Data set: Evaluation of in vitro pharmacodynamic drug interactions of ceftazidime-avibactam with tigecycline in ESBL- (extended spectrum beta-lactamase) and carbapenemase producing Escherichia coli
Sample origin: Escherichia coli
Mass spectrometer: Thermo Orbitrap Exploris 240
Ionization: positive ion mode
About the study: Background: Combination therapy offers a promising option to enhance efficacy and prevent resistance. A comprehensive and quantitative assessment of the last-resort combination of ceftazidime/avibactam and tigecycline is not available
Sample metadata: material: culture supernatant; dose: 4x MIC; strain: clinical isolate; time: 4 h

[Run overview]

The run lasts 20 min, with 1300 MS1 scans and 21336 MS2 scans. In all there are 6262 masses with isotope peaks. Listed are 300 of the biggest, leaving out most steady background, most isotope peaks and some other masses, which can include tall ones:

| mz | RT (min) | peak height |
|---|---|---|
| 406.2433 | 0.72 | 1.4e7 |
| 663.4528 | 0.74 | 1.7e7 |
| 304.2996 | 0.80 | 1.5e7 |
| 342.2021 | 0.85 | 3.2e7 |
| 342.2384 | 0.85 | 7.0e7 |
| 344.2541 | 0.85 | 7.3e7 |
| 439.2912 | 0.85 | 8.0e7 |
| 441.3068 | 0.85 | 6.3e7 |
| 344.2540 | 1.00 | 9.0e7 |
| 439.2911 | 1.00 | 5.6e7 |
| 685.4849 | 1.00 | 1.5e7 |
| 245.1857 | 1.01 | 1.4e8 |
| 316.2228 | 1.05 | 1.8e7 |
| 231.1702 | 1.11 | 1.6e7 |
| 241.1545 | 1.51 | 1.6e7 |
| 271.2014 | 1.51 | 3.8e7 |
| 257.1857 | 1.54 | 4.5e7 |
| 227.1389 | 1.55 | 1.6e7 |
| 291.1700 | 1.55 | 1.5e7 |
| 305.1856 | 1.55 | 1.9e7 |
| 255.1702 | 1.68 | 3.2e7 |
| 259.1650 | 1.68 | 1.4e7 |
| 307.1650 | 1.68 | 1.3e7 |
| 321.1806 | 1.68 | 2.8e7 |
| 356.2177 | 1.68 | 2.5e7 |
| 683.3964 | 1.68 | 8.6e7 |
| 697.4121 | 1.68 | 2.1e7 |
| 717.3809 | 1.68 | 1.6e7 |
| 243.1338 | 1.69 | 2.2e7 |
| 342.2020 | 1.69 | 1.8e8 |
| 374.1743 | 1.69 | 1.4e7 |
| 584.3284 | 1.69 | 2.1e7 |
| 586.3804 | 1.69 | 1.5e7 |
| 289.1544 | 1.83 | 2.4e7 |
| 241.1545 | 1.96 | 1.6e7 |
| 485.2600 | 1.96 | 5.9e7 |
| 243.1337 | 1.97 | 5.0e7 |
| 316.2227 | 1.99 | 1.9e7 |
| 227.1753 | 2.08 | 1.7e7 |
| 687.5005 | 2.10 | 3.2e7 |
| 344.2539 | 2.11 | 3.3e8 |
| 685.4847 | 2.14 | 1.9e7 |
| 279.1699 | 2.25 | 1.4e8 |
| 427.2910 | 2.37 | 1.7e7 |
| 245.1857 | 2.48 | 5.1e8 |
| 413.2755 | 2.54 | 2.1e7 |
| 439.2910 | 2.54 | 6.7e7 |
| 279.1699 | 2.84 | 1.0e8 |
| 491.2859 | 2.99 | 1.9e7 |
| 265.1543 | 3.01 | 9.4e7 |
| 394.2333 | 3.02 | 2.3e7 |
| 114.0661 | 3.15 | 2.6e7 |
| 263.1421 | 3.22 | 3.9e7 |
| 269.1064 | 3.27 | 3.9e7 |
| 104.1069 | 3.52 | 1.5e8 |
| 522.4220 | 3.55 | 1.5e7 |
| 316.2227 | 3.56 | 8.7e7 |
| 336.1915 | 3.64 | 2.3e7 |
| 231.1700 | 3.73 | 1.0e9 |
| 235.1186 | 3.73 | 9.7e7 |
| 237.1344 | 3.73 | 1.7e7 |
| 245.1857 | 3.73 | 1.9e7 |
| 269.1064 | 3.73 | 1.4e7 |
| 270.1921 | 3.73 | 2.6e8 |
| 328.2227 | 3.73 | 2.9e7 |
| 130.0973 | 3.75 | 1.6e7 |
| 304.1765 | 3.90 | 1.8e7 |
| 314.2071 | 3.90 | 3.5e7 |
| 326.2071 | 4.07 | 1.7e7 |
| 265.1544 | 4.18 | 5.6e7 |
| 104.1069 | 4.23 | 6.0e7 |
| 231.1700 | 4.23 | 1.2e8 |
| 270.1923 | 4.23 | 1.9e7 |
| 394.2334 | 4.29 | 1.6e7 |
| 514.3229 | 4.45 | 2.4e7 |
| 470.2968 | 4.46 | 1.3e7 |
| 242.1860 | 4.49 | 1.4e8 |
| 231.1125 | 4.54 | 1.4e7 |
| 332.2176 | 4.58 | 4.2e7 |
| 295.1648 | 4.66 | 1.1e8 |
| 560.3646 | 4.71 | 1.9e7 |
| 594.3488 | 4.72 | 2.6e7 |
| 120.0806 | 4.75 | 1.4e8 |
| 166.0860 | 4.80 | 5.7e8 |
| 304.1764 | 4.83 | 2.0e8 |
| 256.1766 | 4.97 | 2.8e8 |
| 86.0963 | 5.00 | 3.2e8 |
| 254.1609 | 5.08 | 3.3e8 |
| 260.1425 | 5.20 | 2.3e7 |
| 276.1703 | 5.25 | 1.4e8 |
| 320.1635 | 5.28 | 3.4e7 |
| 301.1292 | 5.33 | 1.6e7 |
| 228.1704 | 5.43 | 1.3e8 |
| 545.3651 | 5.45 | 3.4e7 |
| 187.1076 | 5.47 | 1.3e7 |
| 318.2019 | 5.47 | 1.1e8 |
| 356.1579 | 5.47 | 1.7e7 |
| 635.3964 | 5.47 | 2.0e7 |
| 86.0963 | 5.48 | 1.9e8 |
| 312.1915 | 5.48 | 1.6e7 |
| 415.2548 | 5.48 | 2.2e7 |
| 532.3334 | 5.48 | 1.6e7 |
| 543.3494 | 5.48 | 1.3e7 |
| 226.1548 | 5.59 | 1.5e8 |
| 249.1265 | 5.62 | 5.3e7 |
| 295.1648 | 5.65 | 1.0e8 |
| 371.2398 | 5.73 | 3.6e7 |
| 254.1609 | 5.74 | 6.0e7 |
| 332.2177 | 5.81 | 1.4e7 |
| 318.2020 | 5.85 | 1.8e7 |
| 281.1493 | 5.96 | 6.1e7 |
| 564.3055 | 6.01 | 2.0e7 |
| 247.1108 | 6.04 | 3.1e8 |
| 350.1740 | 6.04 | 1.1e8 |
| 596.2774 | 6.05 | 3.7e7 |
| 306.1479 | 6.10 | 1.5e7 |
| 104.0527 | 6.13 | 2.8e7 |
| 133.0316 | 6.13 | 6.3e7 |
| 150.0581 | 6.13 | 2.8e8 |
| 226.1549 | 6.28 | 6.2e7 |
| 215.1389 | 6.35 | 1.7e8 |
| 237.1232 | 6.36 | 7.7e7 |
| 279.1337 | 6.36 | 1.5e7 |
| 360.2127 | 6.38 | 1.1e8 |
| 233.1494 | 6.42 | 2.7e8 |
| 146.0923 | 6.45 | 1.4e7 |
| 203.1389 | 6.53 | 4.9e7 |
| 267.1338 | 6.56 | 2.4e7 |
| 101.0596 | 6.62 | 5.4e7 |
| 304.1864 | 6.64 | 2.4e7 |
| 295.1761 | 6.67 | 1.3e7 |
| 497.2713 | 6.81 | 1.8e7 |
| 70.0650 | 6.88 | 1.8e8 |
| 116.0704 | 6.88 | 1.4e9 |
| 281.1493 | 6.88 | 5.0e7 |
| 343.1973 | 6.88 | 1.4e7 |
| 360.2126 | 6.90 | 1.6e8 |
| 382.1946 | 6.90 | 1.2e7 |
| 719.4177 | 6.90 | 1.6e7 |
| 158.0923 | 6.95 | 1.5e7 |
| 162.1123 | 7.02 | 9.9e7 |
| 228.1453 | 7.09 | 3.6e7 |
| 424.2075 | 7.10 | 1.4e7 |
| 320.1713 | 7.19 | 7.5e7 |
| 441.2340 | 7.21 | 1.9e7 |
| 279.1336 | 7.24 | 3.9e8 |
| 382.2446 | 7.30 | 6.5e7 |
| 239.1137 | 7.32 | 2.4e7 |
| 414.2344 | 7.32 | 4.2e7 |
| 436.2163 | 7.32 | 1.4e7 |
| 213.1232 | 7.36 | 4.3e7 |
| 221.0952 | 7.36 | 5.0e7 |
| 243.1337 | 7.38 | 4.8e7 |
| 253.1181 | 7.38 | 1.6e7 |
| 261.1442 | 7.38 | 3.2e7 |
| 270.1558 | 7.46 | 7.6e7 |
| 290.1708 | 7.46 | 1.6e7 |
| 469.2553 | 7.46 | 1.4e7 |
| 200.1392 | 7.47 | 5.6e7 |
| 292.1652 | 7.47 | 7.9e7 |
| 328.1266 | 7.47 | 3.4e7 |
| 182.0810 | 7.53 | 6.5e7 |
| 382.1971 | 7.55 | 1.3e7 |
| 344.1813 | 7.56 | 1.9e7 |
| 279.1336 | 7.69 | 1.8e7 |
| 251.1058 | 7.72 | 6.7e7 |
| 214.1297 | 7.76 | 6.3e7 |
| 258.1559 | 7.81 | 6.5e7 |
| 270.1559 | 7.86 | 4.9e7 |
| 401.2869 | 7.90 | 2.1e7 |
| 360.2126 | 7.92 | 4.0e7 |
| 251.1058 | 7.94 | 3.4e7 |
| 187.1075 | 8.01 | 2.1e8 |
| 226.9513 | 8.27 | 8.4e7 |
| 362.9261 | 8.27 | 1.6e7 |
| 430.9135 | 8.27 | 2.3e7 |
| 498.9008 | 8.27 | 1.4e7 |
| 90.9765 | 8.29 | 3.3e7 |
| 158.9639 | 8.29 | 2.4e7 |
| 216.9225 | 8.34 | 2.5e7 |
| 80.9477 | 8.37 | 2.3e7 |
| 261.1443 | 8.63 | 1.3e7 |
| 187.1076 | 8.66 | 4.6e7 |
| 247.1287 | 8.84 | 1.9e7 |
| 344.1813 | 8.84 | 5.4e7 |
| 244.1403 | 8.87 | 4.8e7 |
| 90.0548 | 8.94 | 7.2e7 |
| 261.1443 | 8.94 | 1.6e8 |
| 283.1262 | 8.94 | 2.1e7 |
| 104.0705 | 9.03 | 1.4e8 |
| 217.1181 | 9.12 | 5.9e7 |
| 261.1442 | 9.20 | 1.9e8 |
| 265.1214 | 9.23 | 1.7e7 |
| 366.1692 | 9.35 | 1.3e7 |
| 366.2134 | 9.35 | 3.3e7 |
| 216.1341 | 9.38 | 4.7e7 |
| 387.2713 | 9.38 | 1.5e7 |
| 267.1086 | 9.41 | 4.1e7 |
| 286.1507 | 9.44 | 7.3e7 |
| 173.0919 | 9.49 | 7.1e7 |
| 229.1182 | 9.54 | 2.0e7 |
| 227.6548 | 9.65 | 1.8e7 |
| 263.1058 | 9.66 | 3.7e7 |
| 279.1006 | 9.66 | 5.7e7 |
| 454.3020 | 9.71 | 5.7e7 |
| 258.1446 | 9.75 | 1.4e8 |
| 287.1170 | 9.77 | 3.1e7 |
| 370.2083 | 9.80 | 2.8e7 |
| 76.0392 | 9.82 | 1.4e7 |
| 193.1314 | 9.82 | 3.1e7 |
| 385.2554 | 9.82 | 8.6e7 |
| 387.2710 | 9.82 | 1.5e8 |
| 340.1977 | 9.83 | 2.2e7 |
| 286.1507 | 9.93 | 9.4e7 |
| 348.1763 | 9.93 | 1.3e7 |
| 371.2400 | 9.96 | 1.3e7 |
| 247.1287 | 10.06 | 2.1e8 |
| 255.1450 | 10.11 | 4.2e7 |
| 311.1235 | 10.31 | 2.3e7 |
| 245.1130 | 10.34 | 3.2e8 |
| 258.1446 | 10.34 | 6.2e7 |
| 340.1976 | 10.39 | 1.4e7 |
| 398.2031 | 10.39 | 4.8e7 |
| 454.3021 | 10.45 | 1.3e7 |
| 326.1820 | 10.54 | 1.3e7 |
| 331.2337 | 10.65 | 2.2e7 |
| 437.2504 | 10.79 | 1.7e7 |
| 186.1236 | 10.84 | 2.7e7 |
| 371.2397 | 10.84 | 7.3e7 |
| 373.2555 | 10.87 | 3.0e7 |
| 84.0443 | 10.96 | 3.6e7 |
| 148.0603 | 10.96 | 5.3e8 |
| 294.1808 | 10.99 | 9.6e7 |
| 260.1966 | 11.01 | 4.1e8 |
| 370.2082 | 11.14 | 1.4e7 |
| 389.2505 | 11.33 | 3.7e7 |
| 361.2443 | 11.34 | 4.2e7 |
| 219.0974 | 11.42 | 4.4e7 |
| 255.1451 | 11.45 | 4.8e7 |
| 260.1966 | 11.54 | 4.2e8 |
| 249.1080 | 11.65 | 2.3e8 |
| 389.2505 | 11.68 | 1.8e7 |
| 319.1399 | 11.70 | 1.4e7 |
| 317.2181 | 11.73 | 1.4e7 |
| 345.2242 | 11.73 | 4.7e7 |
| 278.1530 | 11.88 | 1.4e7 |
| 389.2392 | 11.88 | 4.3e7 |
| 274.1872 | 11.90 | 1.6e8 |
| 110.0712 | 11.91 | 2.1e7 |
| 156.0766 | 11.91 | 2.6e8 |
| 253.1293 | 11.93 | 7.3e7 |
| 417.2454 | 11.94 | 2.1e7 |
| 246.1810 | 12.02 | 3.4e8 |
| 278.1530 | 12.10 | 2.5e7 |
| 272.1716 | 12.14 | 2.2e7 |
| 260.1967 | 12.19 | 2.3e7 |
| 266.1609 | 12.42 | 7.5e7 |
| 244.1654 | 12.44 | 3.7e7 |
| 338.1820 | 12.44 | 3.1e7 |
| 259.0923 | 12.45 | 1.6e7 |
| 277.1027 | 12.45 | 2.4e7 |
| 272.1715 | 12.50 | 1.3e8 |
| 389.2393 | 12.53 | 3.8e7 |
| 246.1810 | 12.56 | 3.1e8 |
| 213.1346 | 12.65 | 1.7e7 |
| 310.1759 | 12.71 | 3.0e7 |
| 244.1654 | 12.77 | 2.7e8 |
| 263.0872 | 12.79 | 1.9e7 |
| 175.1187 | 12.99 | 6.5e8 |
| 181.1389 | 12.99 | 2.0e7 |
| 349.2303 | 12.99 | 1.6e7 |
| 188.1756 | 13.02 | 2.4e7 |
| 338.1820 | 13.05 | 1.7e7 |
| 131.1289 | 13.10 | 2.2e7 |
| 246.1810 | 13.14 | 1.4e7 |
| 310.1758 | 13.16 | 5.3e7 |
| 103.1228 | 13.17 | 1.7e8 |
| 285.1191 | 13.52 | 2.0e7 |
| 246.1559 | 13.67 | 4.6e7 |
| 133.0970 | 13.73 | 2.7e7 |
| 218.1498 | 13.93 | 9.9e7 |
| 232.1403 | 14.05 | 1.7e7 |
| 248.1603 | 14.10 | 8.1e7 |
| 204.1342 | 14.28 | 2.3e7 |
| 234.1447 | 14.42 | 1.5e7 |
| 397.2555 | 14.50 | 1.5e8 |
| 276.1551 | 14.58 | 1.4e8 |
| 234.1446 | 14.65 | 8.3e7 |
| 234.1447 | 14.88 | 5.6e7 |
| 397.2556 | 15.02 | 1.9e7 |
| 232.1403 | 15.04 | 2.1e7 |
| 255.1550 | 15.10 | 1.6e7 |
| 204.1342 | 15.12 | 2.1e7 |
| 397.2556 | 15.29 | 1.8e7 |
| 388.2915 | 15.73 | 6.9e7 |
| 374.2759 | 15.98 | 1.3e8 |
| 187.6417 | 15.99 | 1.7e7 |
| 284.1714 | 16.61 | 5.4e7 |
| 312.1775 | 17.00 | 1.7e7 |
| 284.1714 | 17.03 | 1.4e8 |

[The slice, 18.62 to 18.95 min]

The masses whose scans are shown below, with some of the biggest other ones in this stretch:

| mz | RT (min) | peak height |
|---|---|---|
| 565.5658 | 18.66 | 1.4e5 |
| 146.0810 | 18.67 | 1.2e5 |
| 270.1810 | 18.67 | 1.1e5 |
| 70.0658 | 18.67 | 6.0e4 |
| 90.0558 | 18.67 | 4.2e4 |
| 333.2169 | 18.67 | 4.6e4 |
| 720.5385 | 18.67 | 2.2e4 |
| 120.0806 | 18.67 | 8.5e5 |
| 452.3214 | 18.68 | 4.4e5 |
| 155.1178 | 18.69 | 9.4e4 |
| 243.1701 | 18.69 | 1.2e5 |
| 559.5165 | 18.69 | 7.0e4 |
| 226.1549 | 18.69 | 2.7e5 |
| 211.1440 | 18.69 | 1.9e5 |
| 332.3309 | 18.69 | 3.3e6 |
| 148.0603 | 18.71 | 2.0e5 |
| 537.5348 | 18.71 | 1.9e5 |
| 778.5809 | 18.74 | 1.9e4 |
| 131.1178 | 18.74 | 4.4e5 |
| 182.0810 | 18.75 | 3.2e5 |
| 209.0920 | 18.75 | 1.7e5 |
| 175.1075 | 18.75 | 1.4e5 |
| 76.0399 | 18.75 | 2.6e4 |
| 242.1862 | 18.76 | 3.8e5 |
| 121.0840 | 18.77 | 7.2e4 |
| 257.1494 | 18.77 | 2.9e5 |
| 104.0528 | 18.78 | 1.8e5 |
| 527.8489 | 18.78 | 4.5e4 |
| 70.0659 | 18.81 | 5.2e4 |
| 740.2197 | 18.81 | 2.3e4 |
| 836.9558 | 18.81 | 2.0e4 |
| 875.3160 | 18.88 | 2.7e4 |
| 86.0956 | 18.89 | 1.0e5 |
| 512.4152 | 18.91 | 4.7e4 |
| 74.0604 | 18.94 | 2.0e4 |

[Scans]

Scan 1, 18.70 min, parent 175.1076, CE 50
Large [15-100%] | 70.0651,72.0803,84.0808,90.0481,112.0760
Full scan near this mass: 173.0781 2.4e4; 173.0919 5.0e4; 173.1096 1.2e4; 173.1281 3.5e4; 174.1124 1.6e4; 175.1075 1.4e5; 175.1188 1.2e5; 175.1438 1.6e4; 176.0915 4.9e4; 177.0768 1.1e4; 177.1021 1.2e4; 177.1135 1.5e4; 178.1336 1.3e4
Ion formula C7H15N2O3+; adduct and structure open. Class: Carboxylic acids and derivatives.
Annotated peaks: 112.0760 C6H10NO+ (CH5NO2 lost) | 84.0808 C5H10N+ (C2H5NO3 lost) | 72.0803 C4H10N+ (C3H5NO3 lost) | 70.0651 C4H8N+ (C3H7NO3 lost)
Candidates for C7H14N2O3 [M+H]+, with the chance of each: N-epsilon-Formyl-L-lysine, NC(CCCCNC=O)C(=O)O, p=0.20 | not listed, p=0.80

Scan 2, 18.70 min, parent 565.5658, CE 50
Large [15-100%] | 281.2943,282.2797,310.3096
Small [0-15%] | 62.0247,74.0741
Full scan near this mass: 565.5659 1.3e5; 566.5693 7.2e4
Ion C36H73N2O2+, likely [M+H]+ of C36H72N2O2; structure open.
Annotated peaks: 310.3096 C20H40NO+ | 282.2797 C18H36NO+ | 281.2943 C18H37N2+
Candidates for C36H72N2O2 [M+H]+, with the chance of each: N-[2-(hexadecanoylamino)ethyl]octadecanamide, CCCCCCCCCCCCCCCCCC(=O)NCCNC(=O)CCCCCCCCCCCCCCC, p=0.53 | not listed, p=0.47

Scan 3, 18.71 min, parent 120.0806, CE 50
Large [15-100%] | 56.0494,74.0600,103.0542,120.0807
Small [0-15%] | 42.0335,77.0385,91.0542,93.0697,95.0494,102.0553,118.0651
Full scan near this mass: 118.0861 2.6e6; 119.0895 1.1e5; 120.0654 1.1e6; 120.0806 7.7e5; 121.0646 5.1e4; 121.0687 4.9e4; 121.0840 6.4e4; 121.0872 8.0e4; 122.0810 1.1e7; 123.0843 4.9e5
Ion formula C8H10N+; adduct and structure open. May be an in-source fragment.
Annotated peaks: 120.0807 C8H10N+ (precursor) | 103.0542 C8H7+ (NH3 lost) | 93.0697 C7H9+ (HCN lost) | 91.0542 C7H7+ (CH3N lost) | 77.0385 C6H5+ (C2H5N lost) | 56.0494 C3H6N+ (C5H4 lost)

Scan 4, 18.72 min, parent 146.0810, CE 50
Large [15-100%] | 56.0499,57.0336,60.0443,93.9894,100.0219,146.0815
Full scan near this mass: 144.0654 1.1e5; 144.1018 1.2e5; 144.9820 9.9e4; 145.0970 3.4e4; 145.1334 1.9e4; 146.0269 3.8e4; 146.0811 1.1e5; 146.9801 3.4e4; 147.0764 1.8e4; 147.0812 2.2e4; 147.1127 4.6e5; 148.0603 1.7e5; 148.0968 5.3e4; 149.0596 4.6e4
Ion C6H12NO3+, likely [M+H]+ of C6H11NO3; structure open.
Annotated peaks: 146.0815 C6H12NO3+ (precursor) | 60.0443 C2H6NO+ (C4H6O2 lost) | 57.0336 C3H5O+ (C3H7NO2 lost) | 56.0499 C3H6N+ (C3H6O3 lost)
Candidates for C6H11NO3 [M+H]+, with the chance of each: NC1COC2C(O)COC12, p=0.08 | 3-amino-6,8-dioxabicyclo[3.2.1]octan-4-ol, NC1CC2COC(O2)C1O, p=0.07 | CC1NCC(O)C(=O)C1O (in silico), p=0.04 | not listed, p=0.81

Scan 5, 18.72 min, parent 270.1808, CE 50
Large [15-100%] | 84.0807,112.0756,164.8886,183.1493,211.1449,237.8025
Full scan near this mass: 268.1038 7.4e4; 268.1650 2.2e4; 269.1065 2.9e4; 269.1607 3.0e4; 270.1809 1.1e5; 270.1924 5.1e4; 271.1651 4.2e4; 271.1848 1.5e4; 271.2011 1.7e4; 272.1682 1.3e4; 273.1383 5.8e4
Tentative composition C13H24N3O3+.
Annotated peaks: 211.1449 C11H19N2O2+ (C2H5NO lost) | 183.1493 C10H19N2O+ (C3H5NO2 lost) | 112.0756 C6H10NO+ (C7H14N2O2 lost) | 84.0807 C5H10N+ (C8H14N2O3 lost)

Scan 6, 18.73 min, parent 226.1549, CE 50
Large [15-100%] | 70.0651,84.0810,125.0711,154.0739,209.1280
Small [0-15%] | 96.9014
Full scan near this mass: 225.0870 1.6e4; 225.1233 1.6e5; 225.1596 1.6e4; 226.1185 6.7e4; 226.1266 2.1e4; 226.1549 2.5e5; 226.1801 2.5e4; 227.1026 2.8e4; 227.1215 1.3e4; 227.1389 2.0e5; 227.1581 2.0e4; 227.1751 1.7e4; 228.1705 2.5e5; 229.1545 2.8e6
Ion C11H20N3O2+, likely [M+H]+ of C11H19N3O2; structure open. Class: Carboxylic acids and derivatives.
Annotated peaks: 209.1280 C11H17N2O2+ (NH3 lost) | 154.0739 C7H10N2O2+• | 125.0711 C6H9N2O+ (C5H11NO lost) | 84.0810 C5H10N+ (C6H10N2O2 lost) | 70.0651 C4H8N+ (C7H12N2O2 lost)

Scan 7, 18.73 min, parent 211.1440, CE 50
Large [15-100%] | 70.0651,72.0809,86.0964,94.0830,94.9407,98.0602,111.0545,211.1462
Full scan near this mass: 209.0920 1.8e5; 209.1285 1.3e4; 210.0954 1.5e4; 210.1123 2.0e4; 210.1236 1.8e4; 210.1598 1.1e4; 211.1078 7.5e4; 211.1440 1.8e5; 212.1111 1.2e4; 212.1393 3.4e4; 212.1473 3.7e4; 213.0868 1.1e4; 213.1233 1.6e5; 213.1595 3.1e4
Ion formula C11H19N2O2+; adduct and structure open. Class: Carboxylic acids and derivatives.
Annotated peaks: 211.1462 C11H19N2O2+ (precursor) | 111.0545 C5H7N2O+ (C6H12O lost) | 98.0602 C5H8NO+ (C6H11NO lost) | 86.0964 C5H12N+ (C6H7NO2 lost) | 72.0809 C4H10N+ (C7H9NO2 lost) | 70.0651 C4H8N+ (C7H11NO2 lost)

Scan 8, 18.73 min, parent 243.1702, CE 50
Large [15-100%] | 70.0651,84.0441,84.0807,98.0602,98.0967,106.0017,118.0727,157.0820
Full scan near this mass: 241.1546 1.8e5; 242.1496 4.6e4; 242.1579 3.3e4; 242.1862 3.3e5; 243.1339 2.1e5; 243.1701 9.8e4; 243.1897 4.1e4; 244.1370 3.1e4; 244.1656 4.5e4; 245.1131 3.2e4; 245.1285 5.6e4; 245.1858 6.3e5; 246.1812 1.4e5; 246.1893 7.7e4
Ion formula C12H23N2O3+; adduct and structure open.
Annotated peaks: 98.0967 C6H12N+ (C6H11NO3 lost) | 98.0602 C5H8NO+ (C7H15NO2 lost) | 84.0807 C5H10N+ (C7H13NO3 lost) | 84.0441 C4H6NO+ (C8H17NO2 lost) | 70.0651 C4H8N+ (C8H15NO3 lost)

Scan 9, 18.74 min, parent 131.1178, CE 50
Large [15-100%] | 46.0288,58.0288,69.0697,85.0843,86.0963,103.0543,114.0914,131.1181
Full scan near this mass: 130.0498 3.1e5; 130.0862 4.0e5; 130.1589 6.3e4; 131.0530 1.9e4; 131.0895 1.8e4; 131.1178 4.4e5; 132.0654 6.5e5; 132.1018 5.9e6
Ion C6H15N2O+, likely [M+H]+ of C6H14N2O; structure open. Class: Carboxylic acids and derivatives.
Annotated peaks: 131.1181 C6H15N2O+ (precursor) | 114.0914 C6H12NO+ (NH3 lost) | 86.0963 C5H12N+ (CH3NO lost) | 69.0697 C5H9+ (CH6N2O lost) | 58.0288 C2H4NO+ (C4H11N lost) | 46.0288 CH4NO+ (C5H11N lost)
Candidates for C6H14N2O [M+H]+, with the chance of each: N-(5-aminopentyl)formamide, NCCCCCNC=O, p=0.45 | not listed, p=0.55

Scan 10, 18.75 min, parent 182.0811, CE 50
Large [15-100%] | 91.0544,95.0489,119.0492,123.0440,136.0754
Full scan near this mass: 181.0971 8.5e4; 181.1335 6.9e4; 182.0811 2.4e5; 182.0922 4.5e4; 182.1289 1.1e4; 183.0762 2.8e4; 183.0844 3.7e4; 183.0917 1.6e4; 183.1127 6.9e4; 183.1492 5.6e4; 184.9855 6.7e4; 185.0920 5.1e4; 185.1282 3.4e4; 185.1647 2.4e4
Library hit: Tyrosine; C9H11NO3; [M+H]+; NC(Cc1ccc(O)cc1)C(=O)O. Class: Organic acids and derivatives > Carboxylic acids and derivatives.
Annotated peaks: 136.0754 C8H10NO+ tyrosine immonium | 123.0440 C7H7O2+ (C2H5NO lost) | 119.0492 C8H7O+ (CH5NO2 lost) | 95.0489 C6H7O+ (piece *c1ccc(O)cc1) | 91.0544 C7H7+ benzyl/tropylium

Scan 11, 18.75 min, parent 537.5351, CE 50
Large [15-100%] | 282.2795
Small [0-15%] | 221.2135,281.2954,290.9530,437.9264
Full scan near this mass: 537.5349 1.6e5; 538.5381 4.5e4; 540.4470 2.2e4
Ion formula C34H69N2O2+; adduct and structure open.
Annotated peaks: 282.2795 C18H36NO+ | 281.2954 C18H37N2+
Candidates for C34H68N2O2 [M+H]+, with the chance of each: N-[2-(hexadecanoylamino)ethyl]hexadecanamide, CCCCCCCCCCCCCCCC(=O)NCCNC(=O)CCCCCCCCCCCCCCC, p=0.10 | not listed, p=0.90

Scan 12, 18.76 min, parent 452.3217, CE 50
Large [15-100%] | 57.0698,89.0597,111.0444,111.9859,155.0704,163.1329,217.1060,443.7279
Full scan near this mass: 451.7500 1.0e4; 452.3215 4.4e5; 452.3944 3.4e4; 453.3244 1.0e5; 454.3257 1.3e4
Bis[2-(2-butoxyethoxy)ethyl] hexandioate, CCCCOCCOCCOC(=O)CCCCC(=O)OCCOCCOCCCC or a close isomer (C22H42O8, [M+NH4]+).
Annotated peaks: 217.1060 C10H17O5+ | 163.1329 C8H19O3+ | 155.0704 C8H11O3+ | 111.0444 C6H7O2+ | 89.0597 C4H9O2+ | 57.0698 C4H9+
Candidates for C22H42O8 [M+NH4]+, with the chance of each: Bis[2-(2-butoxyethoxy)ethyl] hexandioate, CCCCOCCOCCOC(=O)CCCCC(=O)OCCOCCOCCCC, p=0.45 | not listed, p=0.55

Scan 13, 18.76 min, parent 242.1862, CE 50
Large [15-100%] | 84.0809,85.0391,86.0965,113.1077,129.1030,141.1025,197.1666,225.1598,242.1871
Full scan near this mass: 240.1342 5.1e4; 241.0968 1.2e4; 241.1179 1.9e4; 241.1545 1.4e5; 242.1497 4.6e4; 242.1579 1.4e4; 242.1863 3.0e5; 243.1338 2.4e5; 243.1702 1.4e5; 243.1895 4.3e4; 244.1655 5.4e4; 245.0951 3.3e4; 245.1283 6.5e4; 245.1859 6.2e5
Ion C12H24N3O2+, likely [M+H]+ of C12H23N3O2; structure open.
Annotated peaks: 242.1871 C12H24N3O2+ (precursor) | 225.1598 C12H21N2O2+ (NH3 lost) | 141.1025 C7H13N2O+ (C5H11NO lost) | 129.1030 C6H13N2O+ (C6H11NO lost) | 113.1077 C6H13N2+ (C6H11NO2 lost) | 86.0965 C5H12N+ (C7H12N2O2 lost) | 85.0391 C3H5N2O+ (C9H19NO lost) | 84.0809 C5H10N+ (C7H14N2O2 lost)
Candidates for C12H23N3O2 [M+H]+, with the chance of each: 3-(4-aminobutyl)-6-(2-methylpropyl)piperazine-2,5-dione, CC(C)CC1NC(=O)C(CCCCN)NC1=O, p=0.34 | 3-(4-aminobutyl)-6-[(2S)-butan-2-yl]piperazine-2,5-dione, CCC(C)C1NC(=O)C(CCCCN)NC1=O (in silico), p=0.12 | not listed, p=0.54

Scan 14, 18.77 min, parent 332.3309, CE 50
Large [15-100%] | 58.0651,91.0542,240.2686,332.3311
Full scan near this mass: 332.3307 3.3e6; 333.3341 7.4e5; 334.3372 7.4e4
Ion formula C23H42N+; adduct and structure open. Class: Benzene and substituted derivatives.
Annotated peaks: 332.3311 C23H42N+ (precursor) | 240.2686 C16H34N+ (C7H8 lost) | 91.0542 C7H7+ | 58.0651 C3H8N+

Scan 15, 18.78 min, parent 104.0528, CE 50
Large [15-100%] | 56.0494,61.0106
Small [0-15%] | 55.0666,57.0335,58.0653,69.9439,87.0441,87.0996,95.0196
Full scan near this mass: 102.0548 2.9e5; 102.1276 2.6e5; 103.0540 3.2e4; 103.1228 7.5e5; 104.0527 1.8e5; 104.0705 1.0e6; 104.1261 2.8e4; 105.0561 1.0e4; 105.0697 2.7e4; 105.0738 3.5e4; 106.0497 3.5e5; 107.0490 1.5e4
Ion C4H10NS+, likely [M+H]+ of C4H9NS; structure open.
Annotated peaks: 61.0106 C2H5S+ (C2H5N lost) | 58.0653 C3H8N+ (CH2S lost) | 56.0494 C3H6N+ (CH4S lost)
Candidates for C4H9NS [M+H]+, with the chance of each: CSCCC=N (in silico), p=0.17 | 1-(methylsulfanylmethyl)aziridine, CSCN1CC1, p=0.10 | N-(methylsulfanylmethyl)ethenamine, C=CNCSC, p=0.05 | not listed, p=0.68

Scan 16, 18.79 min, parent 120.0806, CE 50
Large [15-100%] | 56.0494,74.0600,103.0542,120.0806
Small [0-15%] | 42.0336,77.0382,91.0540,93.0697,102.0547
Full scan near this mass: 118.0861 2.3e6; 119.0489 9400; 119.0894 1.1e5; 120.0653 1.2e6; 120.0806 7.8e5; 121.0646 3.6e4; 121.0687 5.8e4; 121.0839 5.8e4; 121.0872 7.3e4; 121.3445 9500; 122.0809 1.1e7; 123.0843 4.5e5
Ion formula C8H10N+; adduct and structure open. May be an in-source fragment.
Annotated peaks: 120.0806 C8H10N+ (precursor) | 103.0542 C8H7+ (NH3 lost) | 93.0697 C7H9+ (HCN lost) | 91.0540 C7H7+ (CH3N lost) | 77.0382 C6H5+ (C2H5N lost) | 56.0494 C3H6N+ (C5H4 lost)

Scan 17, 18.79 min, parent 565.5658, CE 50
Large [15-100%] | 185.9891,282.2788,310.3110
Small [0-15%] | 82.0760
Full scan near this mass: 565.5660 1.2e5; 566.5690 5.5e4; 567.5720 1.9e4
Ion formula C36H73N2O2+; adduct and structure open.
Annotated peaks: 310.3110 C20H40NO+ | 282.2788 C18H36NO+
Candidates for C36H72N2O2 [M+H]+, with the chance of each: N-[2-(hexadecanoylamino)ethyl]octadecanamide, CCCCCCCCCCCCCCCCCC(=O)NCCNC(=O)CCCCCCCCCCCCCCC, p=0.37 | N-[4-(hexadecanoylamino)butyl]hexadecanamide, CCCCCCCCCCCCCCCC(=O)NCCCCNC(=O)CCCCCCCCCCCCCCC, p=0.04 | not listed, p=0.59

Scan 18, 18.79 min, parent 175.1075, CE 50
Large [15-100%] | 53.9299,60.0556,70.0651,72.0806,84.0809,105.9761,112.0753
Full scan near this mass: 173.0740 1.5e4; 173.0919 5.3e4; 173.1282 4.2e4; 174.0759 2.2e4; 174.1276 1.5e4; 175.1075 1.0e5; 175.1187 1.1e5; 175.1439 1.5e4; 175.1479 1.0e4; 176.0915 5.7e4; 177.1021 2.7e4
Ion formula C7H15N2O3+; adduct and structure open. Class: Carboxylic acids and derivatives.
Annotated peaks: 112.0753 C6H10NO+ (CH5NO2 lost) | 84.0809 C5H10N+ (C2H5NO3 lost) | 72.0806 C4H10N+ (C3H5NO3 lost) | 70.0651 C4H8N+ (C3H7NO3 lost)
Candidates for C7H14N2O3 [M+H]+, with the chance of each: N-epsilon-Formyl-L-lysine, NC(CCCCNC=O)C(=O)O, p=0.19 | not listed, p=0.81

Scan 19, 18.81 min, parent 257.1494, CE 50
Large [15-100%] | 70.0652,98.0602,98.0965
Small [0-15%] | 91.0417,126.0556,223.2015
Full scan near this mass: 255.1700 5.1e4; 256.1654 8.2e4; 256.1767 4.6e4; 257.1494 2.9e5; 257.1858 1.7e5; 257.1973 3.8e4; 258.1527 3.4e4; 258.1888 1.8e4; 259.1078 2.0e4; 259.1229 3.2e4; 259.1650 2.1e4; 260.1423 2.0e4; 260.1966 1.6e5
Ion C12H21N2O4+, likely [M+H]+ of C12H20N2O4; structure open. Class: Carboxylic acids and derivatives.
Annotated peaks: 126.0556 C6H8NO2+ (C6H13NO2 lost) | 98.0965 C6H12N+ (C6H9NO4 lost) | 98.0602 C5H8NO+ (C7H13NO3 lost) | 91.0417 C6H5N+• | 70.0652 C4H8N+ (C8H13NO4 lost)
Candidates for C12H20N2O4 [M+H]+, with the chance of each: CCC(C)C(NC(=O)CN1CCCC1=O)C(=O)O, p=0.10 | CC(C)CC(NC(=O)C1CCCN1C=O)C(=O)O (in silico), p=0.06 | CCC(C)C(NC(=O)C1CCCN1C=O)C(=O)O (in silico), p=0.05 | CC(C)CC(NC(=O)CN1CCCC1=O)C(=O)O, p=0.03 | not listed, p=0.76

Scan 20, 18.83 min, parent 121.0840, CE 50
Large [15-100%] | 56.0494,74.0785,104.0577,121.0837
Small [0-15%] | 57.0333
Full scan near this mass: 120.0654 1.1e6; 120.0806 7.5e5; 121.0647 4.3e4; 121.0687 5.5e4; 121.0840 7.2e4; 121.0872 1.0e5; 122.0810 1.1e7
Ion formula C8H10N+; adduct and structure open. What was isolated is the M+1 isotope of that ion. The spectrum may be mixed.

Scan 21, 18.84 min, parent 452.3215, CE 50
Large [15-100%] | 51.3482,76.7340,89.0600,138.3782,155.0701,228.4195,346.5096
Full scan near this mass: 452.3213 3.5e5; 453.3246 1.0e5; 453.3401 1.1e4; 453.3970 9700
Ion formula C22H46NO8+; adduct and structure open. A better scan would help confirm this. Much of the strong signal is not assigned to this ion.

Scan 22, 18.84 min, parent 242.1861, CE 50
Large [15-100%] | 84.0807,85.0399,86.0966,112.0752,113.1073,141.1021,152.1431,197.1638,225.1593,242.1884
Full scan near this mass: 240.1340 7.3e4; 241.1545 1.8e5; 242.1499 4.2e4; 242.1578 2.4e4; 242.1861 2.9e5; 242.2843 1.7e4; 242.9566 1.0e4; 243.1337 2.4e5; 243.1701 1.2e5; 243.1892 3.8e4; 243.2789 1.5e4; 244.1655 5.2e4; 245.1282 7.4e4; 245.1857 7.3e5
Ion C12H24N3O2+, likely [M+H]+ of C12H23N3O2; structure open.
Annotated peaks: 242.1884 C12H24N3O2+ (precursor) | 225.1593 C12H21N2O2+ (NH3 lost) | 197.1638 C11H21N2O+ (CH3NO lost) | 152.1431 C10H18N+ (C2H6N2O2 lost) | 141.1021 C7H13N2O+ (C5H11NO lost) | 113.1073 C6H13N2+ (C6H11NO2 lost) | 112.0752 C6H10NO+ (C6H14N2O lost) | 86.0966 C5H12N+ (C7H12N2O2 lost) | 85.0399 C3H5N2O+ (C9H19NO lost) | 84.0807 C5H10N+ (C7H14N2O2 lost)
Candidates for C12H23N3O2 [M+H]+, with the chance of each: 3-(4-aminobutyl)-6-(2-methylpropyl)piperazine-2,5-dione, CC(C)CC1NC(=O)C(CCCCN)NC1=O, p=0.34 | 3-(4-aminobutyl)-6-[(2S)-butan-2-yl]piperazine-2,5-dione, CCC(C)C1NC(=O)C(CCCCN)NC1=O (in silico), p=0.12 | not listed, p=0.54

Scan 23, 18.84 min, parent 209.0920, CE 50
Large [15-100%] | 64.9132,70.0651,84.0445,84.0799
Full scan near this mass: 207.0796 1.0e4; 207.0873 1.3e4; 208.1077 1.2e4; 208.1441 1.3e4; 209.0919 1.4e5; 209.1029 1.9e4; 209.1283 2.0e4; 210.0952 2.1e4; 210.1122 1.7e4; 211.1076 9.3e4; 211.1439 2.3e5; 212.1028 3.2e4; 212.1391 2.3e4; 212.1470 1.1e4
Ion formula C10H13N2O3+; adduct and structure open. Class: Carboxylic acids and derivatives.
Annotated peaks: 84.0799 C5H10N+ (C5H3NO3 lost) | 84.0445 C4H6NO+ (C6H7NO2 lost) | 70.0651 C4H8N+ (C6H5NO3 lost)
Candidates for C10H14N2O4 [M+H-H2O]+, with the chance of each: PyroGlu-Pro, O=C1CCC(C(=O)N2CCCC2C(=O)O)N1, p=0.10 | not listed, p=0.90

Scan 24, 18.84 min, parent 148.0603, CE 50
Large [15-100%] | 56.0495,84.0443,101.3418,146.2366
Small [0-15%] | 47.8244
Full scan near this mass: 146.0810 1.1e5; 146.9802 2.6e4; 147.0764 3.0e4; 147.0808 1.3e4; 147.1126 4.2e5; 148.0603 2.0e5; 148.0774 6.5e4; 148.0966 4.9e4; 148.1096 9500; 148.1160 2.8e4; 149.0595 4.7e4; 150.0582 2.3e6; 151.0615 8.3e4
Likely glutamic acid, NC(CCC(=O)O)C(=O)O or a close isomer (C5H9NO4, [M+H]+). Class: Carboxylic acids and derivatives.
Annotated peaks: 84.0443 C4H6NO+ (CH2O2 + H2O lost) | 56.0495 C3H6N+ (C2H4O4 lost)
Candidates for C5H9NO4 [M+H]+, with the chance of each: glutamic acid, NC(CCC(=O)O)C(=O)O, p=0.46 | not listed, p=0.54

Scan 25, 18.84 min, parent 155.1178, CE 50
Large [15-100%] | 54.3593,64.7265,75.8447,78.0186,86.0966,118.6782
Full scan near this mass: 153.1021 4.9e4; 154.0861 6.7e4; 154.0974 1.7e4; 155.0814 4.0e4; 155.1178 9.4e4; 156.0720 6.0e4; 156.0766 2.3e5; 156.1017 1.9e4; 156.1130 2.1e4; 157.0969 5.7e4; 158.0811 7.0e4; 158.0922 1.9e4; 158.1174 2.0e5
Ion formula C8H15N2O+; adduct and structure open. A better scan would help confirm this. Much of the strong signal is not assigned to this ion.

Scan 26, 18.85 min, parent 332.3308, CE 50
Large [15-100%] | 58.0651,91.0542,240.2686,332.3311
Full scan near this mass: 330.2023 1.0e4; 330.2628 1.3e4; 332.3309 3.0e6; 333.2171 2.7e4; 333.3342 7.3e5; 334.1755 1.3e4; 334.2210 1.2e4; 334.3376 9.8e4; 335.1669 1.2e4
Benzyl-dimethyl-tetradecylammonium, CCCCCCCCCCCCCC[N+](C)(C)Cc1ccccc1 or a close isomer (C23H42N, [M]+). Class: Benzene and substituted derivatives.
Annotated peaks: 332.3311 C23H42N+ (precursor) | 240.2686 C16H34N+ (C7H8 lost) | 91.0542 C7H7+ | 58.0651 C3H8N+

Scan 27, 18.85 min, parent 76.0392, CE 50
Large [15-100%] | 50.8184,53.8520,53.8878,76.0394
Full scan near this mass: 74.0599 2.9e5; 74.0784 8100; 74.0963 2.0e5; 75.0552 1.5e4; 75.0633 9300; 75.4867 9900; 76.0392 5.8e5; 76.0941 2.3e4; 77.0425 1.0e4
Tentative composition C2H6NO2+. A better scan would help confirm this. Much of the strong signal is not assigned to this ion.

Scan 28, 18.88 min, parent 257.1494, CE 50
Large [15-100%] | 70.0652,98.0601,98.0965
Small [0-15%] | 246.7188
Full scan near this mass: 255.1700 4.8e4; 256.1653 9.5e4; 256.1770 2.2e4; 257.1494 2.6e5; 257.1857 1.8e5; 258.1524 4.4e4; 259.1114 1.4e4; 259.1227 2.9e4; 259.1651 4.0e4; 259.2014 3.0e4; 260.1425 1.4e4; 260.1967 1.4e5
Ion formula C12H21N2O4+; adduct and structure open.
Annotated peaks: 98.0965 C6H12N+ (C6H9NO4 lost) | 98.0601 C5H8NO+ (C7H13NO3 lost) | 70.0652 C4H8N+ (C8H13NO4 lost)

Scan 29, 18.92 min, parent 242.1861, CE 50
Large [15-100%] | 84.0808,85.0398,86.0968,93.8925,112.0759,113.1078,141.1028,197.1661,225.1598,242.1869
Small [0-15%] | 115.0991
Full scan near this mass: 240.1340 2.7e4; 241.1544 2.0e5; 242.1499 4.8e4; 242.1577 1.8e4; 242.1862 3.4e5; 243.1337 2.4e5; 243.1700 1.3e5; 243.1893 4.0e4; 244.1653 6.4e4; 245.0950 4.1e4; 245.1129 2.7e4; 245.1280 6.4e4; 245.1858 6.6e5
Ion C12H24N3O2+, likely [M+H]+ of C12H23N3O2; structure open.
Annotated peaks: 242.1869 C12H24N3O2+ (precursor) | 225.1598 C12H21N2O2+ (NH3 lost) | 141.1028 C7H13N2O+ (C5H11NO lost) | 113.1078 C6H13N2+ (C6H11NO2 lost) | 112.0759 C6H10NO+ (C6H14N2O lost) | 86.0968 C5H12N+ (C7H12N2O2 lost) | 85.0398 C3H5N2O+ (C9H19NO lost) | 84.0808 C5H10N+ (C7H14N2O2 lost)
Candidates for C12H23N3O2 [M+H]+, with the chance of each: 3-(4-aminobutyl)-6-(2-methylpropyl)piperazine-2,5-dione, CC(C)CC1NC(=O)C(CCCCN)NC1=O, p=0.34 | 3-(4-aminobutyl)-6-[(2S)-butan-2-yl]piperazine-2,5-dione, CCC(C)C1NC(=O)C(CCCCN)NC1=O (in silico), p=0.12 | not listed, p=0.54

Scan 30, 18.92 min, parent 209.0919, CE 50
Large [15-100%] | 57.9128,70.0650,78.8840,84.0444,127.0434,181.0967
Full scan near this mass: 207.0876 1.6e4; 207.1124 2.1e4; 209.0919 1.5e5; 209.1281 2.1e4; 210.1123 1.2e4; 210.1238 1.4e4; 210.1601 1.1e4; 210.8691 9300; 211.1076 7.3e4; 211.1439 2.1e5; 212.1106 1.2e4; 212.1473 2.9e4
Ion formula C10H13N2O3+; adduct and structure open. Class: Carboxylic acids and derivatives.
Annotated peaks: 181.0967 C9H13N2O2+ (CO lost) | 84.0444 C4H6NO+ (C6H7NO2 lost) | 70.0650 C4H8N+ (C6H5NO3 lost)
Candidates, with the chance of each: 1,7-diazatricyclo[7.3.0.03,7]dodecane-2,6,8-trione, O=C1C2CCC(=O)N2C(=O)C2CCCN12 as [M+H]+, p=0.21 | Cyclo(Pro-Glu), O=C(O)CCC1NC(=O)C2CCCN2C1=O as [M+H-H2O]+, p=0.10 | PyroGlu-Pro, O=C1CCC(C(=O)N2CCCC2C(=O)O)N1 as [M+H-H2O]+, p=0.06 | not listed, p=0.63

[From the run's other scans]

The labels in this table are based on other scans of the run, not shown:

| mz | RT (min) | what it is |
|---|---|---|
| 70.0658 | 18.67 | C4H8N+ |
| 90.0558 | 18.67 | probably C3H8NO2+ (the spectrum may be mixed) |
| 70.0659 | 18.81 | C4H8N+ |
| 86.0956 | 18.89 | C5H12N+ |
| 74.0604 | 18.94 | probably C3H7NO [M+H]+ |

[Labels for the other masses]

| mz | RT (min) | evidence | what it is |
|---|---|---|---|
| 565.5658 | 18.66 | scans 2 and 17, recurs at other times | probably C36H72N2O2 [M+H]+ (perhaps background, or a peak's tail) |
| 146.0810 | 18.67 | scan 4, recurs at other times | probably C6H11NO3 [M+H]+ (perhaps background, or a peak's tail) |
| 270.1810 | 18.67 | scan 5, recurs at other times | tentatively C13H24N3O3+ (perhaps background, or a peak's tail) |
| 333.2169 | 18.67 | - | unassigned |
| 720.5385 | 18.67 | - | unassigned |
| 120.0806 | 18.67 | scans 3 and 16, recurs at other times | C8H10N+ (perhaps background, or a peak's tail) |
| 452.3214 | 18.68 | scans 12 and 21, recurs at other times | Bis[2-(2-butoxyethoxy)ethyl] hexandioate or an isomer, C22H42O8 [M+NH4]+, usually a lab contaminant (perhaps background, or a peak's tail) |
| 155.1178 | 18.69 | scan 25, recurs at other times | probably C8H15N2O+ (the spectrum may be mixed) (perhaps background, or a peak's tail) |
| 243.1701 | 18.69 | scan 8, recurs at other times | C12H23N2O3+ (perhaps background, or a peak's tail) |
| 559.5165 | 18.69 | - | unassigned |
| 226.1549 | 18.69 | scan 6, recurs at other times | probably C11H19N3O2 [M+H]+ (perhaps background, or a peak's tail) |
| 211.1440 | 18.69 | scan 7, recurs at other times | C11H19N2O2+ (perhaps background, or a peak's tail) |
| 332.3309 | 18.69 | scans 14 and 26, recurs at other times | Benzyl-dimethyl-tetradecylammonium or an isomer, C23H42N [M]+, usually a lab contaminant (perhaps background, or a peak's tail) |
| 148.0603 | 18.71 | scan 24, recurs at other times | likely glutamic acid or an isomer, C5H9NO4 [M+H]+ (perhaps background, or a peak's tail) |
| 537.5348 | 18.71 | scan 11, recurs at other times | C34H69N2O2+ (perhaps background, or a peak's tail) |
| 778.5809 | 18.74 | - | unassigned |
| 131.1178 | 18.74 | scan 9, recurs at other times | probably C6H14N2O [M+H]+ (perhaps background, or a peak's tail) |
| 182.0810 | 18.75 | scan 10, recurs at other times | putatively Tyrosine, C9H11NO3 [M+H]+ (perhaps background, or a peak's tail) |
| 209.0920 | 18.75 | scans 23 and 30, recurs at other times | C10H13N2O3+ (perhaps background, or a peak's tail) |
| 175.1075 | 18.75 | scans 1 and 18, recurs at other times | C7H15N2O3+ (perhaps background, or a peak's tail) |
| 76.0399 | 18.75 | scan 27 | tentatively C2H6NO2+ (the spectrum may be mixed) |
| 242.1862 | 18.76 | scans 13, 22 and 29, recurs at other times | probably C12H23N3O2 [M+H]+ (perhaps background, or a peak's tail) |
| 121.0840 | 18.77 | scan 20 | perhaps an isotope peak of C8H10N+ |
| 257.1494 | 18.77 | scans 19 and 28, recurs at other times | probably C12H20N2O4 [M+H]+ (perhaps background, or a peak's tail) |
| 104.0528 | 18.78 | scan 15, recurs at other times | probably C4H9NS [M+H]+ (perhaps background, or a peak's tail) |
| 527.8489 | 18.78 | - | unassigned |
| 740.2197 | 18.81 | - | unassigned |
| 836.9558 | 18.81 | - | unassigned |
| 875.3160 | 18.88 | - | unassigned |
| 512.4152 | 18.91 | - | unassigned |